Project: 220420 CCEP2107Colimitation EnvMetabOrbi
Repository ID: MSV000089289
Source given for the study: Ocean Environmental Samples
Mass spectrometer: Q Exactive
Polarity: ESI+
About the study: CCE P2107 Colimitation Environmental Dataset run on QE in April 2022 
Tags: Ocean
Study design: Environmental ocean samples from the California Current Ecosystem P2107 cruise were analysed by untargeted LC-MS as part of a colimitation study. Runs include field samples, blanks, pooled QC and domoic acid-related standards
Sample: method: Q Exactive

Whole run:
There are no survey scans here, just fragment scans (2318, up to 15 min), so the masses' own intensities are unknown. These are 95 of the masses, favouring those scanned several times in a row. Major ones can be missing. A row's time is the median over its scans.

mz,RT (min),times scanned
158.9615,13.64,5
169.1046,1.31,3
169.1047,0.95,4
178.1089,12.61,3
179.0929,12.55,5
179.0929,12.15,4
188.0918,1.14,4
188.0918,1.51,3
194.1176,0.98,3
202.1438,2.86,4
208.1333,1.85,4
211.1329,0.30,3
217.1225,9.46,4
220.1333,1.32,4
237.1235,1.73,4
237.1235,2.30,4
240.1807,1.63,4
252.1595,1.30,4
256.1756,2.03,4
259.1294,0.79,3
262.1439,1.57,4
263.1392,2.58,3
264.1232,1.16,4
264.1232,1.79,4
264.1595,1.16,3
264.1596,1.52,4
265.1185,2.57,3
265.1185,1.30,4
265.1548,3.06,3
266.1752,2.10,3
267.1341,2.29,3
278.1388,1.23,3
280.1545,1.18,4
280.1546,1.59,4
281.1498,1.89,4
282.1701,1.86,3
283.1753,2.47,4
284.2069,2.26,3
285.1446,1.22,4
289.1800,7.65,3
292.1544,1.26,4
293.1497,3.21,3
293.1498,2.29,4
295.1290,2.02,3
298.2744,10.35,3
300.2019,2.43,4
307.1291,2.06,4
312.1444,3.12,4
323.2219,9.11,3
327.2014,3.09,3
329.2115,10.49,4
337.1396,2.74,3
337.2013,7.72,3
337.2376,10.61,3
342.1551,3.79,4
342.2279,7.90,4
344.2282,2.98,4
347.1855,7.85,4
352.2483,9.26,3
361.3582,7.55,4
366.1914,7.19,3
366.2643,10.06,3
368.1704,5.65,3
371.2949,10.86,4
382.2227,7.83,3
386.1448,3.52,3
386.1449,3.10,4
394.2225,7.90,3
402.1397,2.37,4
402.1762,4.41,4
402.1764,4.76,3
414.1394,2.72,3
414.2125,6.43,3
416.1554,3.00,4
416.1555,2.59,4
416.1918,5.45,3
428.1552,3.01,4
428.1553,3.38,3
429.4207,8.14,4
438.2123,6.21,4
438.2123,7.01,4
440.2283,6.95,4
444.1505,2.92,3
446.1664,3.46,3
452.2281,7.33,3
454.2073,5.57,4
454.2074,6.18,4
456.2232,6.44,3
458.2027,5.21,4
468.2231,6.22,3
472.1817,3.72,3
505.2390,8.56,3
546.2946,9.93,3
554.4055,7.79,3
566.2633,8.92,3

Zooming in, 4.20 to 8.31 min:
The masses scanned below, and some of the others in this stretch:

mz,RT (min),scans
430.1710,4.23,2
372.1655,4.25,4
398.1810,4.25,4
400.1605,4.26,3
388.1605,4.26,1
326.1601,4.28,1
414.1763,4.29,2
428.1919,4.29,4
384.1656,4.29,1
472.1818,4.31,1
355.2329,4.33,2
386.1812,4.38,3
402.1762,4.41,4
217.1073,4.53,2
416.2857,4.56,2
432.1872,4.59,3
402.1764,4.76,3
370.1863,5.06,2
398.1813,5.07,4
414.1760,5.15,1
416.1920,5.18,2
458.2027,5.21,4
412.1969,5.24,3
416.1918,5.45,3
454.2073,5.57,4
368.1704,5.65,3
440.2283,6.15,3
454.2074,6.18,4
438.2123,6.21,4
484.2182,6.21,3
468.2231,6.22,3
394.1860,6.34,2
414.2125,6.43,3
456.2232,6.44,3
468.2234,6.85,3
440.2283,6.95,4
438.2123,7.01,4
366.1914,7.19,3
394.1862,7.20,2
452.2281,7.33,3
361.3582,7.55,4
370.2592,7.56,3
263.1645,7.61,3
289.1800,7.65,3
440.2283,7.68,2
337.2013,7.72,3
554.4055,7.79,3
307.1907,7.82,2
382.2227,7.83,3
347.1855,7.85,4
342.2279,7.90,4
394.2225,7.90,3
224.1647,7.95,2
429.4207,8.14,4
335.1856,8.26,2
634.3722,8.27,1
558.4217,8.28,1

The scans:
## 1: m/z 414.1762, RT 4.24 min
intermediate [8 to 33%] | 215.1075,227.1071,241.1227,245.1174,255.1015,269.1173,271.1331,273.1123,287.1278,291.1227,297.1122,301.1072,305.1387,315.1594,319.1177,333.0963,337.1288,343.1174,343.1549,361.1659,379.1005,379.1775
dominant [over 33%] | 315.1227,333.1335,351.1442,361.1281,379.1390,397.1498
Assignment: Ion C19H28NO9+, likely [M+NH4]+ of C19H24O9; structure open. Confidence 0.99.
Fragment ions: 397.1498 C19H25O9+ (NH3 lost); 379.1390 C19H23O8+ (H2O + NH3 lost); 361.1281 C19H21O7+ (2 H2O + NH3 lost); 351.1442 C18H23O7+ (CH5NO2 lost); 343.1174 C19H19O6+; 337.1288 C17H21O7+ (C2H7NO2 lost); 333.1335 C18H21O6+; 333.0963 C17H17O7+; 319.1177 C17H19O6+; 315.1227 C18H19O5+; 305.1387 C17H21O5+ (C2H7NO4 lost); 301.1072 C17H17O5+; 297.1122 C18H17O4+; 291.1227 C16H19O5+ (C3H9NO4 lost); 287.1278 C17H19O4+; 273.1123 C16H17O4+; 271.1331 C17H19O3+; 269.1173 C17H17O3+; 255.1015 C16H15O3+; 245.1174 C15H17O3+ (C4H11NO6 lost); 241.1227 C16H17O2+; 227.1071 C15H15O2+; 215.1075 C14H15O2+ (C5H13NO7 lost)

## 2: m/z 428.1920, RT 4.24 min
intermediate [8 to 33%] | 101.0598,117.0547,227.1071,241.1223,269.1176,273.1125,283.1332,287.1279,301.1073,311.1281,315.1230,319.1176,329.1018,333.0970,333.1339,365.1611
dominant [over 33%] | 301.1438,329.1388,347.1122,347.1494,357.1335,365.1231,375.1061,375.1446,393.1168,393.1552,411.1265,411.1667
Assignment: Ion C20H30NO9+, likely [M+NH4]+ of C20H26O9; structure open. Confidence 0.97.
Fragment ions: 411.1667 C20H27O9+ (NH3 lost); 393.1552 C20H25O8+ (H2O + NH3 lost); 375.1446 C20H23O7+ (2 H2O + NH3 lost); 365.1231 C18H21O8+; 357.1335 C20H21O6+; 347.1494 C19H23O6+; 347.1122 C18H19O7+; 333.1339 C18H21O6+; 333.0970 C17H17O7+; 329.1388 C19H21O5+; 329.1018 C18H17O6+; 319.1176 C17H19O6+; 315.1230 C18H19O5+; 311.1281 C19H19O4+; 301.1438 C18H21O4+; 301.1073 C17H17O5+; 287.1279 C17H19O4+; 283.1332 C18H19O3+; 269.1176 C17H17O3+; 227.1071 C15H15O2+; 117.0547 C5H9O3+; 101.0598 C5H9O2+

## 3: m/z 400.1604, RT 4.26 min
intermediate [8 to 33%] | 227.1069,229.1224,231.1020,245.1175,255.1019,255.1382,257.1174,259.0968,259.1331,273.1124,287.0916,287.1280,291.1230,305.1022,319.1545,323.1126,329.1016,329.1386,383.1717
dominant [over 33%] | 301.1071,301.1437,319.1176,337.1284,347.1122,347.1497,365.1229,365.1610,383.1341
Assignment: Ion C18H26NO9+, likely [M+NH4]+ of C18H22O9; structure open. Confidence 0.99.
Fragment ions: 383.1341 C18H23O9+ (NH3 lost); 365.1229 C18H21O8+ (H2O + NH3 lost); 347.1122 C18H19O7+ (2 H2O + NH3 lost); 337.1284 C17H21O7+ (CH5NO2 lost); 329.1016 C18H17O6+; 323.1126 C16H19O7+ (C2H7NO2 lost); 319.1176 C17H19O6+; 305.1022 C16H17O6+; 301.1071 C17H17O5+; 291.1230 C16H19O5+ (C2H7NO4 lost); 287.1280 C17H19O4+; 287.0916 C16H15O5+; 273.1124 C16H17O4+; 259.1331 C16H19O3+ (C2H7NO6 lost); 259.0968 C15H15O4+; 257.1174 C16H17O3+; 255.1382 C17H19O2+; 255.1019 C16H15O3+; 245.1175 C15H17O3+ (C3H9NO6 lost); 231.1020 C14H15O3+ (C4H11NO6 lost); 229.1224 C15H17O2+ (C3H9NO7 lost); 227.1069 C15H15O2+

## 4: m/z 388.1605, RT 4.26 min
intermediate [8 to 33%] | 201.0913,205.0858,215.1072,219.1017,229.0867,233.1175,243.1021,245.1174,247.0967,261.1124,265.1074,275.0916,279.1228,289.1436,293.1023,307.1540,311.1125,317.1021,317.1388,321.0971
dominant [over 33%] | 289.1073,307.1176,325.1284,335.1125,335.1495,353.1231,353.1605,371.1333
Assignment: Ion C17H26NO9+, likely [M+NH4]+ of C17H22O9; structure open. Confidence 0.98. Likely class: Prenol lipids.
Fragment ions: 371.1333 C17H23O9+ (NH3 lost); 353.1231 C17H21O8+ (H2O + NH3 lost); 335.1125 C17H19O7+ (2 H2O + NH3 lost); 325.1284 C16H21O7+ (CH5NO2 lost); 321.0971 C16H17O7+; 317.1021 C17H17O6+; 311.1125 C15H19O7+ (C2H7NO2 lost); 307.1176 C16H19O6+; 293.1023 C15H17O6+; 289.1073 C16H17O5+; 279.1228 C15H19O5+ (C2H7NO4 lost); 275.0916 C15H15O5+; 265.1074 C14H17O5+ (C3H9NO4 lost); 261.1124 C15H17O4+; 247.0967 C14H15O4+; 245.1174 C15H17O3+; 243.1021 C15H15O3+; 233.1175 C14H17O3+ (C3H9NO6 lost); 229.0867 C14H13O3+; 219.1017 C13H15O3+ (C4H11NO6 lost); 215.1072 C14H15O2+; 205.0858 C12H13O3+ (C5H13NO6 lost); 201.0913 C13H13O2+

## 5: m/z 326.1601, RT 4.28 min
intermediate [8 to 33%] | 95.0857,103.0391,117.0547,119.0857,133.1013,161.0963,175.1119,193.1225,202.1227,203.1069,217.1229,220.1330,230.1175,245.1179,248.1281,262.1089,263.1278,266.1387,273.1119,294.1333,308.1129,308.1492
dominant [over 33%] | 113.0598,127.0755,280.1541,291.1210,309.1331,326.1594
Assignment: The ion is C16H24NO6+. Confidence 1.00.
Fragment ions: 326.1594 C16H24NO6+ precursor; 309.1331 C16H21O6+ (NH3 lost); 308.1492 C16H22NO5+ (H2O lost); 294.1333 C15H20NO5+ (CH4O lost); 280.1541 C15H22NO4+ (CH2O2 lost); 273.1119 C16H17O4+ (2 H2O + NH3 lost); 266.1387 C14H20NO4+ (C2H4O2 lost); 263.1278 C15H19O4+ (CH5NO2 lost); 248.1281 C14H18NO3+ (C2H6O3 lost); 245.1179 C15H17O3+; 230.1175 C14H16NO2+; 220.1330 C13H18NO2+ (C3H6O4 lost); 217.1229 C14H17O2+ (C2H7NO4 lost); 203.1069 C13H15O2+ (C3H9NO4 lost); 202.1227 C13H16NO+ (C3H8O5 lost); 193.1225 C12H17O2+ (C4H7NO4 lost); 175.1119 C12H15O+ (C4H9NO5 lost); 161.0963 C11H13O+ (C5H11NO5 lost); 133.1013 C10H13+ (C6H11NO6 lost); 127.0755 C7H11O2+ (C9H13NO4 lost); 119.0857 C9H11+; 117.0547 C5H9O3+; 113.0598 C6H9O2+; 103.0391 C4H7O3+; 95.0857 C7H11+

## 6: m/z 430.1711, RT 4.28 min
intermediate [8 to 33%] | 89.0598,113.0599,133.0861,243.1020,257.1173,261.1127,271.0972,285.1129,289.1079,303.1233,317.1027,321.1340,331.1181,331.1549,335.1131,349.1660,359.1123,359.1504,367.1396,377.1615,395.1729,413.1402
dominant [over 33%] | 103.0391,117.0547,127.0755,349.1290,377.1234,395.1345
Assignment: Ion C19H28NO10+, likely [M+NH4]+ of C19H24O10; structure open. Confidence 0.99.
Fragment ions: 395.1345 C19H23O9+ (H2O + NH3 lost); 377.1234 C19H21O8+ (2 H2O + NH3 lost); 367.1396 C18H23O8+ (CH5NO2 lost); 359.1123 C19H19O7+; 349.1290 C18H21O7+; 335.1131 C17H19O7+; 331.1181 C18H19O6+; 321.1340 C17H21O6+ (C2H7NO4 lost); 317.1027 C17H17O6+; 303.1233 C17H19O5+; 289.1079 C16H17O5+; 285.1129 C17H17O4+; 271.0972 C16H15O4+; 261.1127 C15H17O4+ (C4H11NO6 lost); 257.1173 C16H17O3+; 133.0861 C6H13O3+; 127.0755 C7H11O2+; 117.0547 C5H9O3+; 113.0599 C6H9O2+; 103.0391 C4H7O3+; 89.0598 C4H9O2+

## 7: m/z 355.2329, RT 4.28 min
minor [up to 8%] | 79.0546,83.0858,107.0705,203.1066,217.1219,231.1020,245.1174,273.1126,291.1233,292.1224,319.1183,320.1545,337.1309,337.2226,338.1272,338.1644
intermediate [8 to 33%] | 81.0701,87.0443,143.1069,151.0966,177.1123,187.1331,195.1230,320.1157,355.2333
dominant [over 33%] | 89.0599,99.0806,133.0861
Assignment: Ion C16H35O8+, likely [M+H]+ of C16H34O8; structure open. Confidence 0.98.
Fragment ions: 355.2333 C16H35O8+ precursor; 337.2226 C16H33O7+ (H2O lost); 195.1230 C8H19O5+ (C8H16O3 lost); 187.1331 C10H19O3+; 177.1123 C8H17O4+ (C8H18O4 lost); 151.0966 C6H15O4+; 143.1069 C8H15O2+; 133.0861 C6H13O3+; 107.0705 C4H11O3+; 99.0806 C6H11O+; 89.0599 C4H9O2+; 87.0443 C4H7O2+; 83.0858 C6H11+; 81.0701 C6H9+

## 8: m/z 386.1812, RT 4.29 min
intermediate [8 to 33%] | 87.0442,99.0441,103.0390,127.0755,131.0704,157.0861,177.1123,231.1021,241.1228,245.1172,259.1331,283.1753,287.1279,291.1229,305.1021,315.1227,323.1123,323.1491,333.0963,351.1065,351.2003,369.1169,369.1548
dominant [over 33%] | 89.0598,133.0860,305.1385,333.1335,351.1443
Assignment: Ion C18H28NO8+, likely [M+NH4]+ of C18H24O8; structure open. Confidence 0.95.
Fragment ions: 369.1548 C18H25O8+ (NH3 lost); 351.1443 C18H23O7+ (H2O + NH3 lost); 333.1335 C18H21O6+ (2 H2O + NH3 lost); 323.1491 C17H23O6+ (CH5NO2 lost); 323.1123 C16H19O7+; 315.1227 C18H19O5+; 305.1385 C17H21O5+; 305.1021 C16H17O6+; 291.1229 C16H19O5+; 287.1279 C17H19O4+; 259.1331 C16H19O3+; 245.1172 C15H17O3+; 241.1228 C16H17O2+; 177.1123 C8H17O4+; 157.0861 C8H13O3+; 133.0860 C6H13O3+; 131.0704 C6H11O3+; 127.0755 C7H11O2+; 103.0390 C4H7O3+; 99.0441 C5H7O2+; 89.0598 C4H9O2+; 87.0442 C4H7O2+

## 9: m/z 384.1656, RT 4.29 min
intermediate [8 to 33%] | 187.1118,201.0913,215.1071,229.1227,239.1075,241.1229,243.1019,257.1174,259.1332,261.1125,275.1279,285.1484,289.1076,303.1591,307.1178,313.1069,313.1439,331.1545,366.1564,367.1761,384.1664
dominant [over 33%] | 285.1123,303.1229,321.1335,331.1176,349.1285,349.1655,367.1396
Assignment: The ion is C18H26NO8+. Confidence 1.00.
Fragment ions: 384.1664 C18H26NO8+ precursor; 367.1396 C18H23O8+ (NH3 lost); 349.1285 C18H21O7+ (H2O + NH3 lost); 331.1176 C18H19O6+ (2 H2O + NH3 lost); 321.1335 C17H21O6+ (CH5NO2 lost); 313.1069 C18H17O5+; 307.1178 C16H19O6+ (C2H7NO2 lost); 303.1229 C17H19O5+; 289.1076 C16H17O5+; 285.1123 C17H17O4+; 275.1279 C16H19O4+ (C2H7NO4 lost); 261.1125 C15H17O4+ (C3H9NO4 lost); 259.1332 C16H19O3+ (C2H7NO5 lost); 257.1174 C16H17O3+; 243.1019 C15H15O3+; 241.1229 C16H17O2+; 239.1075 C16H15O2+; 229.1227 C15H17O2+ (C3H9NO6 lost); 215.1071 C14H15O2+ (C4H11NO6 lost); 201.0913 C13H13O2+ (C5H13NO6 lost); 187.1118 C13H15O+ (C5H11NO7 lost)

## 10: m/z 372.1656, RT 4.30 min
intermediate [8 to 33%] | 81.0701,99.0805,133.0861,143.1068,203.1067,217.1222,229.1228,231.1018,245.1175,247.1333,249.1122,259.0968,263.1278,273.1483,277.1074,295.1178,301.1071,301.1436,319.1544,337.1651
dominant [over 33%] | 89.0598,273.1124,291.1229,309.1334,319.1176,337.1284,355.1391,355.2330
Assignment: Ion C17H26NO8+, likely [M+NH4]+ of C17H22O8; structure open. Confidence 0.99.
Fragment ions: 355.1391 C17H23O8+ (NH3 lost); 337.1284 C17H21O7+ (H2O + NH3 lost); 319.1176 C17H19O6+ (2 H2O + NH3 lost); 309.1334 C16H21O6+ (CH5NO2 lost); 301.1071 C17H17O5+; 295.1178 C15H19O6+ (C2H7NO2 lost); 291.1229 C16H19O5+; 277.1074 C15H17O5+; 273.1124 C16H17O4+; 263.1278 C15H19O4+ (C2H7NO4 lost); 259.0968 C15H15O4+; 249.1122 C14H17O4+ (C3H9NO4 lost); 247.1333 C15H19O3+ (C2H7NO5 lost); 245.1175 C15H17O3+; 231.1018 C14H15O3+; 229.1228 C15H17O2+; 217.1222 C14H17O2+ (C3H9NO6 lost); 203.1067 C13H15O2+ (C4H11NO6 lost); 143.1068 C8H15O2+; 133.0861 C6H13O3+; 99.0805 C6H11O+; 89.0598 C4H9O2+; 81.0701 C6H9+

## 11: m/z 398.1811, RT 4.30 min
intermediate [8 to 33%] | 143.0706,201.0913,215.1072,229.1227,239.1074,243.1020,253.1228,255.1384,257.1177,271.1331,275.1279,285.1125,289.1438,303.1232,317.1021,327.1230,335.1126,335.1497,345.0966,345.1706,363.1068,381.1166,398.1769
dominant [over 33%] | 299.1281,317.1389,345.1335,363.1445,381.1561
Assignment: Ion C19H28NO8+, likely [M+NH4]+ of C19H24O8; structure open. Confidence 0.99.
Fragment ions: 398.1769 C19H28NO8+ precursor; 363.1445 C19H23O7+ (H2O + NH3 lost); 345.1335 C19H21O6+ (2 H2O + NH3 lost); 335.1497 C18H23O6+ (CH5NO2 lost); 335.1126 C17H19O7+; 327.1230 C19H19O5+; 317.1389 C18H21O5+; 317.1021 C17H17O6+; 303.1232 C17H19O5+; 299.1281 C18H19O4+; 289.1438 C17H21O4+ (C2H7NO4 lost); 285.1125 C17H17O4+; 275.1279 C16H19O4+ (C3H9NO4 lost); 271.1331 C17H19O3+; 257.1177 C16H17O3+; 255.1384 C17H19O2+; 253.1228 C17H17O2+; 239.1074 C16H15O2+; 229.1227 C15H17O2+ (C4H11NO6 lost); 215.1072 C14H15O2+ (C5H13NO6 lost); 201.0913 C13H13O2+ (C6H15NO6 lost); 143.0706 C7H11O3+

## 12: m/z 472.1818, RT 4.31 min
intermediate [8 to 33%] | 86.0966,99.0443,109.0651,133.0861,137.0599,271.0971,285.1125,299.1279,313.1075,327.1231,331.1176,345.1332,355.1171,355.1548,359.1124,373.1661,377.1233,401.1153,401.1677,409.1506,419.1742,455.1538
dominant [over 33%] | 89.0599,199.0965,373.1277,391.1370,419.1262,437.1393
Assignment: The ion is C21H30NO11+. Confidence 0.99.
Fragment ions: 455.1538 C21H27O11+ (NH3 lost); 409.1506 C20H25O9+ (CH5NO2 lost); 401.1677 C18H27NO9+•; 377.1233 C19H21O8+; 373.1277 C20H21O7+; 359.1124 C19H19O7+; 355.1171 C20H19O6+; 345.1332 C19H21O6+; 331.1176 C18H19O6+; 327.1231 C19H19O5+; 313.1075 C18H17O5+; 299.1279 C18H19O4+; 199.0965 C10H15O4+; 137.0599 C8H9O2+; 133.0861 C6H13O3+; 109.0651 C7H9O+; 99.0443 C5H7O2+; 89.0599 C4H9O2+

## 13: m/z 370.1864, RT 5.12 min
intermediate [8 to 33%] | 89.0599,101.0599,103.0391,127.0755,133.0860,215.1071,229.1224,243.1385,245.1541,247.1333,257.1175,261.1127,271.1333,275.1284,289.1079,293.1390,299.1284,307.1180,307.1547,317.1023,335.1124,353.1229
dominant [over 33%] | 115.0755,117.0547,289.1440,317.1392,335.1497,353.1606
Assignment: Ion C18H28NO7+, likely [M+NH4]+ of C18H24O7; structure open. Confidence 1.00.
Fragment ions: 353.1606 C18H25O7+ (NH3 lost); 335.1497 C18H23O6+ (H2O + NH3 lost); 317.1392 C18H21O5+ (2 H2O + NH3 lost); 307.1547 C17H23O5+ (CH5NO2 lost); 307.1180 C16H19O6+; 299.1284 C18H19O4+; 293.1390 C16H21O5+ (C2H7NO2 lost); 289.1440 C17H21O4+; 289.1079 C16H17O5+; 275.1284 C16H19O4+; 271.1333 C17H19O3+; 261.1127 C15H17O4+; 257.1175 C16H17O3+; 247.1333 C15H19O3+ (C3H9NO4 lost); 245.1541 C16H21O2+ (C2H7NO5 lost); 243.1385 C16H19O2+; 229.1224 C15H17O2+; 133.0860 C6H13O3+; 127.0755 C7H11O2+; 117.0547 C5H9O3+; 115.0755 C6H11O2+; 103.0391 C4H7O3+; 101.0599 C5H9O2+; 89.0599 C4H9O2+

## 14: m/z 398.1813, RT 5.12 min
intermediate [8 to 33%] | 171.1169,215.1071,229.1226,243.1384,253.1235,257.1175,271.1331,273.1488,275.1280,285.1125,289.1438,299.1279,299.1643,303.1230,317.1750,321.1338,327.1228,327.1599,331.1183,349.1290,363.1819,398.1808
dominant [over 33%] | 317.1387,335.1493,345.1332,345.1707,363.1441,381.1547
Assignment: Ion C19H28NO8+, likely [M+NH4]+ of C19H24O8; structure open. Confidence 0.99.
Fragment ions: 398.1808 C19H28NO8+ precursor; 381.1547 C19H25O8+ (NH3 lost); 363.1441 C19H23O7+ (H2O + NH3 lost); 349.1290 C18H21O7+; 345.1332 C19H21O6+ (2 H2O + NH3 lost); 335.1493 C18H23O6+ (CH5NO2 lost); 331.1183 C18H19O6+; 327.1228 C19H19O5+; 321.1338 C17H21O6+ (C2H7NO2 lost); 317.1387 C18H21O5+; 303.1230 C17H19O5+; 299.1279 C18H19O4+; 289.1438 C17H21O4+ (C2H7NO4 lost); 285.1125 C17H17O4+; 275.1280 C16H19O4+ (C3H9NO4 lost); 273.1488 C17H21O3+ (C2H7NO5 lost); 271.1331 C17H19O3+; 257.1175 C16H17O3+; 253.1235 C17H17O2+; 243.1384 C16H19O2+ (C3H9NO6 lost); 229.1226 C15H17O2+ (C4H11NO6 lost); 215.1071 C14H15O2+ (C5H13NO6 lost); 171.1169 C13H15+

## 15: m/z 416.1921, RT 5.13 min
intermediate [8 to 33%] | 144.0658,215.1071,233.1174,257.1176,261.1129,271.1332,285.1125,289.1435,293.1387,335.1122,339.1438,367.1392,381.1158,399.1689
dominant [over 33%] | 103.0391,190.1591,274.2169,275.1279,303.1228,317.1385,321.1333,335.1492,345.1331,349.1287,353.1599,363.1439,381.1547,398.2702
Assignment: The ion is C19H30NO9+. Confidence 0.99.
Fragment ions: 381.1547 C19H25O8+ (H2O + NH3 lost); 367.1392 C18H23O8+; 363.1439 C19H23O7+ (2 H2O + NH3 lost); 353.1599 C18H25O7+ (CH5NO2 lost); 349.1287 C18H21O7+; 345.1331 C19H21O6+; 339.1438 C17H23O7+ (C2H7NO2 lost); 335.1492 C18H23O6+; 335.1122 C17H19O7+; 321.1333 C17H21O6+; 317.1385 C18H21O5+; 303.1228 C17H19O5+; 293.1387 C16H21O5+ (C3H9NO4 lost); 289.1435 C17H21O4+; 285.1125 C17H17O4+; 275.1279 C16H19O4+; 271.1332 C17H19O3+; 257.1176 C16H17O3+; 233.1174 C14H17O3+ (C5H13NO6 lost); 215.1071 C14H15O2+; 190.1591 C13H20N+; 103.0391 C4H7O3+

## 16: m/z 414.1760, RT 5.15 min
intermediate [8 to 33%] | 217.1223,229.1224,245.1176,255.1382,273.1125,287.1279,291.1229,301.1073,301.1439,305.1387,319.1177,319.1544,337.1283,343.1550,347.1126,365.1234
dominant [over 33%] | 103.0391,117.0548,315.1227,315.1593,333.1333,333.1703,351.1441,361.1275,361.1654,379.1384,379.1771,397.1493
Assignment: Ion C19H28NO9+, likely [M+NH4]+ of C19H24O9; structure open. Confidence 0.95.
Fragment ions: 397.1493 C19H25O9+ (NH3 lost); 379.1384 C19H23O8+ (H2O + NH3 lost); 365.1234 C18H21O8+; 361.1275 C19H21O7+ (2 H2O + NH3 lost); 351.1441 C18H23O7+ (CH5NO2 lost); 347.1126 C18H19O7+; 337.1283 C17H21O7+ (C2H7NO2 lost); 333.1333 C18H21O6+; 319.1544 C18H23O5+ (CH5NO4 lost); 319.1177 C17H19O6+; 315.1227 C18H19O5+; 305.1387 C17H21O5+ (C2H7NO4 lost); 301.1439 C18H21O4+; 301.1073 C17H17O5+; 291.1229 C16H19O5+ (C3H9NO4 lost); 287.1279 C17H19O4+; 273.1125 C16H17O4+; 255.1382 C17H19O2+; 245.1176 C15H17O3+ (C4H11NO6 lost); 229.1224 C15H17O2+ (C4H11NO7 lost); 217.1223 C14H17O2+ (C5H11NO7 lost); 117.0548 C5H9O3+; 103.0391 C4H7O3+

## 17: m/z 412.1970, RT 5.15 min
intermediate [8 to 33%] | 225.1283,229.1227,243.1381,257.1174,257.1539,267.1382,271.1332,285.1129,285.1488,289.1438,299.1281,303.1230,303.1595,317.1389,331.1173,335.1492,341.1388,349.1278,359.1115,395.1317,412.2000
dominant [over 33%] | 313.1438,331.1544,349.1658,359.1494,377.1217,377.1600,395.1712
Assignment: Ion C20H30NO8+, likely [M+NH4]+ of C20H26O8; structure open. Confidence 0.96.
Fragment ions: 412.2000 C20H30NO8+ precursor; 395.1712 C20H27O8+ (NH3 lost); 377.1600 C20H25O7+ (H2O + NH3 lost); 359.1494 C20H23O6+ (2 H2O + NH3 lost); 349.1658 C19H25O6+ (CH5NO2 lost); 349.1278 C18H21O7+; 341.1388 C20H21O5+; 335.1492 C18H23O6+ (C2H7NO2 lost); 331.1544 C19H23O5+; 331.1173 C18H19O6+; 317.1389 C18H21O5+; 313.1438 C19H21O4+; 303.1595 C18H23O4+ (C2H7NO4 lost); 303.1230 C17H19O5+; 299.1281 C18H19O4+; 289.1438 C17H21O4+ (C3H9NO4 lost); 285.1488 C18H21O3+; 285.1129 C17H17O4+; 271.1332 C17H19O3+; 267.1382 C18H19O2+; 257.1539 C17H21O2+ (C3H9NO6 lost); 243.1381 C16H19O2+ (C4H11NO6 lost); 229.1227 C15H17O2+ (C5H13NO6 lost); 225.1283 C16H17O+

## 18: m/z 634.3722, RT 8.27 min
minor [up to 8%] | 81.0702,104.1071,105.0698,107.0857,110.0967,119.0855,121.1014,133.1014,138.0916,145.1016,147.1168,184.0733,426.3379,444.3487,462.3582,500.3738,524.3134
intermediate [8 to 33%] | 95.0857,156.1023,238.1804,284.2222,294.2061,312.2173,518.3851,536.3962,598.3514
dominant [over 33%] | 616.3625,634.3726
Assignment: Mass differences fit H2O to 616.3625, 2 H2O to 598.3514. Formula candidates: C36H53NNaO7+, score 0.51; C33H57KNO8+, score 0.46. Top candidate: [M+Na]+ of C36H53NO7. If C36H53NNaO7+: fragment formulas: 616.3625 C36H51NNaO6+, 500.3738 C31H50NO4+, 462.3582 C28H48NO4+, 444.3487 C28H46NO3+, 426.3379 C28H44NO2+, 312.2173 C17H30NO4+, 294.2061 C17H28NO3+, 284.2222 C16H30NO3+, 238.1804 C14H24NO2+, 156.1023 C8H14NO2+, 147.1168 C11H15+, 138.0916 C8H12NO+, 133.1014 C10H13+, 121.1014 C9H13+, 119.0855 C9H11+, 110.0967 C7H12N+, 107.0857 C8H11+, 105.0698 C8H9+, 104.1071 C5H14NO+, 95.0857 C7H11+, 81.0702 C6H9+. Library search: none.

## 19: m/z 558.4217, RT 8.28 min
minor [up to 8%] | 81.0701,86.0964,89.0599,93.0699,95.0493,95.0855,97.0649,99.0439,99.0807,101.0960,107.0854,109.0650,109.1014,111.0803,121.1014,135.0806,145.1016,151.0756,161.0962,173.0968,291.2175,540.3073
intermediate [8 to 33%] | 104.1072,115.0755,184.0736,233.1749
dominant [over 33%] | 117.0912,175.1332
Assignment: Tentatively PPG (9), CC(O)COC(C)COC(C)COC(C)COC(C)COC(C)COC(C)COC(C)COC(C)CO (C27H56O10, [M+NH4]+). Confidence 0.62.
Fragment ions: 233.1749 C12H25O4+; 175.1332 C9H19O3+; 117.0912 C6H13O2+; 115.0755 C6H11O2+; 99.0807 C6H11O+; 97.0649 C6H9O+
Structure candidates for C27H56O10 [M+NH4]+, most likely first: PPG (9), CC(O)COC(C)COC(C)COC(C)COC(C)COC(C)COC(C)COC(C)COC(C)CO: 62%; not listed: 38%

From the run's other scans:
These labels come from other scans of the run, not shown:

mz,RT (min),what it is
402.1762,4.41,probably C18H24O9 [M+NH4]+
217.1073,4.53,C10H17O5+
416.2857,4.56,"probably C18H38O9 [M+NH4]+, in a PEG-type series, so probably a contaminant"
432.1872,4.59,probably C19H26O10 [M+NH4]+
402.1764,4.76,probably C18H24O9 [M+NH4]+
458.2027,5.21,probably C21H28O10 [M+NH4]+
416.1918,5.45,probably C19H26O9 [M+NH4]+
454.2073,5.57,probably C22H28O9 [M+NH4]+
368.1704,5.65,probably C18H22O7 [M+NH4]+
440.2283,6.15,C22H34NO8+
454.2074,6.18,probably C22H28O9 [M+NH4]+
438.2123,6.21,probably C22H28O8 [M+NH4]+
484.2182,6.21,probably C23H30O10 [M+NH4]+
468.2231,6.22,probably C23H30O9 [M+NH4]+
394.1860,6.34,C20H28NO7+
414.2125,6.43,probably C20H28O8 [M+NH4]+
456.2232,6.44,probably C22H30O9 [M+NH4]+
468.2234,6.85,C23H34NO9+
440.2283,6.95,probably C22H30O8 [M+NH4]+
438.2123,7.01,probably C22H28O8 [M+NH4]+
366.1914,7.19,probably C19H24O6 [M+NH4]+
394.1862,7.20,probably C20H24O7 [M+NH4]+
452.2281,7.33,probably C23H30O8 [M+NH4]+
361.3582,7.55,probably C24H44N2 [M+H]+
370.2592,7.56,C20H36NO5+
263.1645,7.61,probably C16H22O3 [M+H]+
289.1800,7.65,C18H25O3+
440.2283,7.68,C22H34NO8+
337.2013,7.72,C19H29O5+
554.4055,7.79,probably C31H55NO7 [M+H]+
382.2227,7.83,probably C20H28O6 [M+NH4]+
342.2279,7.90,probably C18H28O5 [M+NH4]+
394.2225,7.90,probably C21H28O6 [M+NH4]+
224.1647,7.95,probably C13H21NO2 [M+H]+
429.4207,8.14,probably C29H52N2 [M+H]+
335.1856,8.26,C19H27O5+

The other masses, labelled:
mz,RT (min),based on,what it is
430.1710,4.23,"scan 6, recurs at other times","probably C19H24O10 [M+NH4]+ (perhaps background, or a peak's tail)"
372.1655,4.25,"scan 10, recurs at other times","probably C17H22O8 [M+NH4]+ (perhaps background, or a peak's tail)"
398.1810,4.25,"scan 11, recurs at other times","probably C19H24O8 [M+NH4]+ (perhaps background, or a peak's tail)"
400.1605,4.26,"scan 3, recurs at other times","probably C18H22O9 [M+NH4]+ (perhaps background, or a peak's tail)"
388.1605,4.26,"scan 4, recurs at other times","probably C17H22O9 [M+NH4]+ (perhaps background, or a peak's tail)"
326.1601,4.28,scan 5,C16H24NO6+
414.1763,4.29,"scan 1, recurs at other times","probably C19H24O9 [M+NH4]+ (perhaps background, or a peak's tail)"
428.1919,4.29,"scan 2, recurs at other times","probably C20H26O9 [M+NH4]+ (perhaps background, or a peak's tail)"
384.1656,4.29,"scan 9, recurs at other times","C18H26NO8+ (perhaps background, or a peak's tail)"
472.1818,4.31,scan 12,C21H30NO11+
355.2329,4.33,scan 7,"probably C16H34O8 [M+H]+, in a PEG-type series, so probably a contaminant"
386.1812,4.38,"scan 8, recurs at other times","probably C18H24O8 [M+NH4]+ (perhaps background, or a peak's tail)"
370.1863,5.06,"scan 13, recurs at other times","probably C18H24O7 [M+NH4]+ (perhaps background, or a peak's tail)"
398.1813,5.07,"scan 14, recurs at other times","probably C19H24O8 [M+NH4]+ (perhaps background, or a peak's tail)"
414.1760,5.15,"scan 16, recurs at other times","probably C19H24O9 [M+NH4]+ (perhaps background, or a peak's tail)"
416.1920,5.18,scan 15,C19H30NO9+
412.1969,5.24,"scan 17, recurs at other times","probably C20H26O8 [M+NH4]+ (perhaps background, or a peak's tail)"
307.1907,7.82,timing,probably [M+H-H2O]+ of the molecule that gives 342.2279 (C18H28O5)
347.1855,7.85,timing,probably [M+H-H2O]+ of the molecule that gives 382.2227 (C20H28O6)
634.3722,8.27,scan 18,no label
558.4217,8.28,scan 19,"tentatively PPG (9), C27H56O10 [M+NH4]+, usually a lab contaminant"

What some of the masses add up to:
- At 7.83 min, 2 masses probably come from one molecule, C20H28O6: 382.2227 [M+NH4]+ and 347.1855 [M+H-H2O]+.
- At 7.90 min, 2 masses probably come from one molecule, C18H28O5: 342.2279 [M+NH4]+ and 307.1907 [M+H-H2O]+.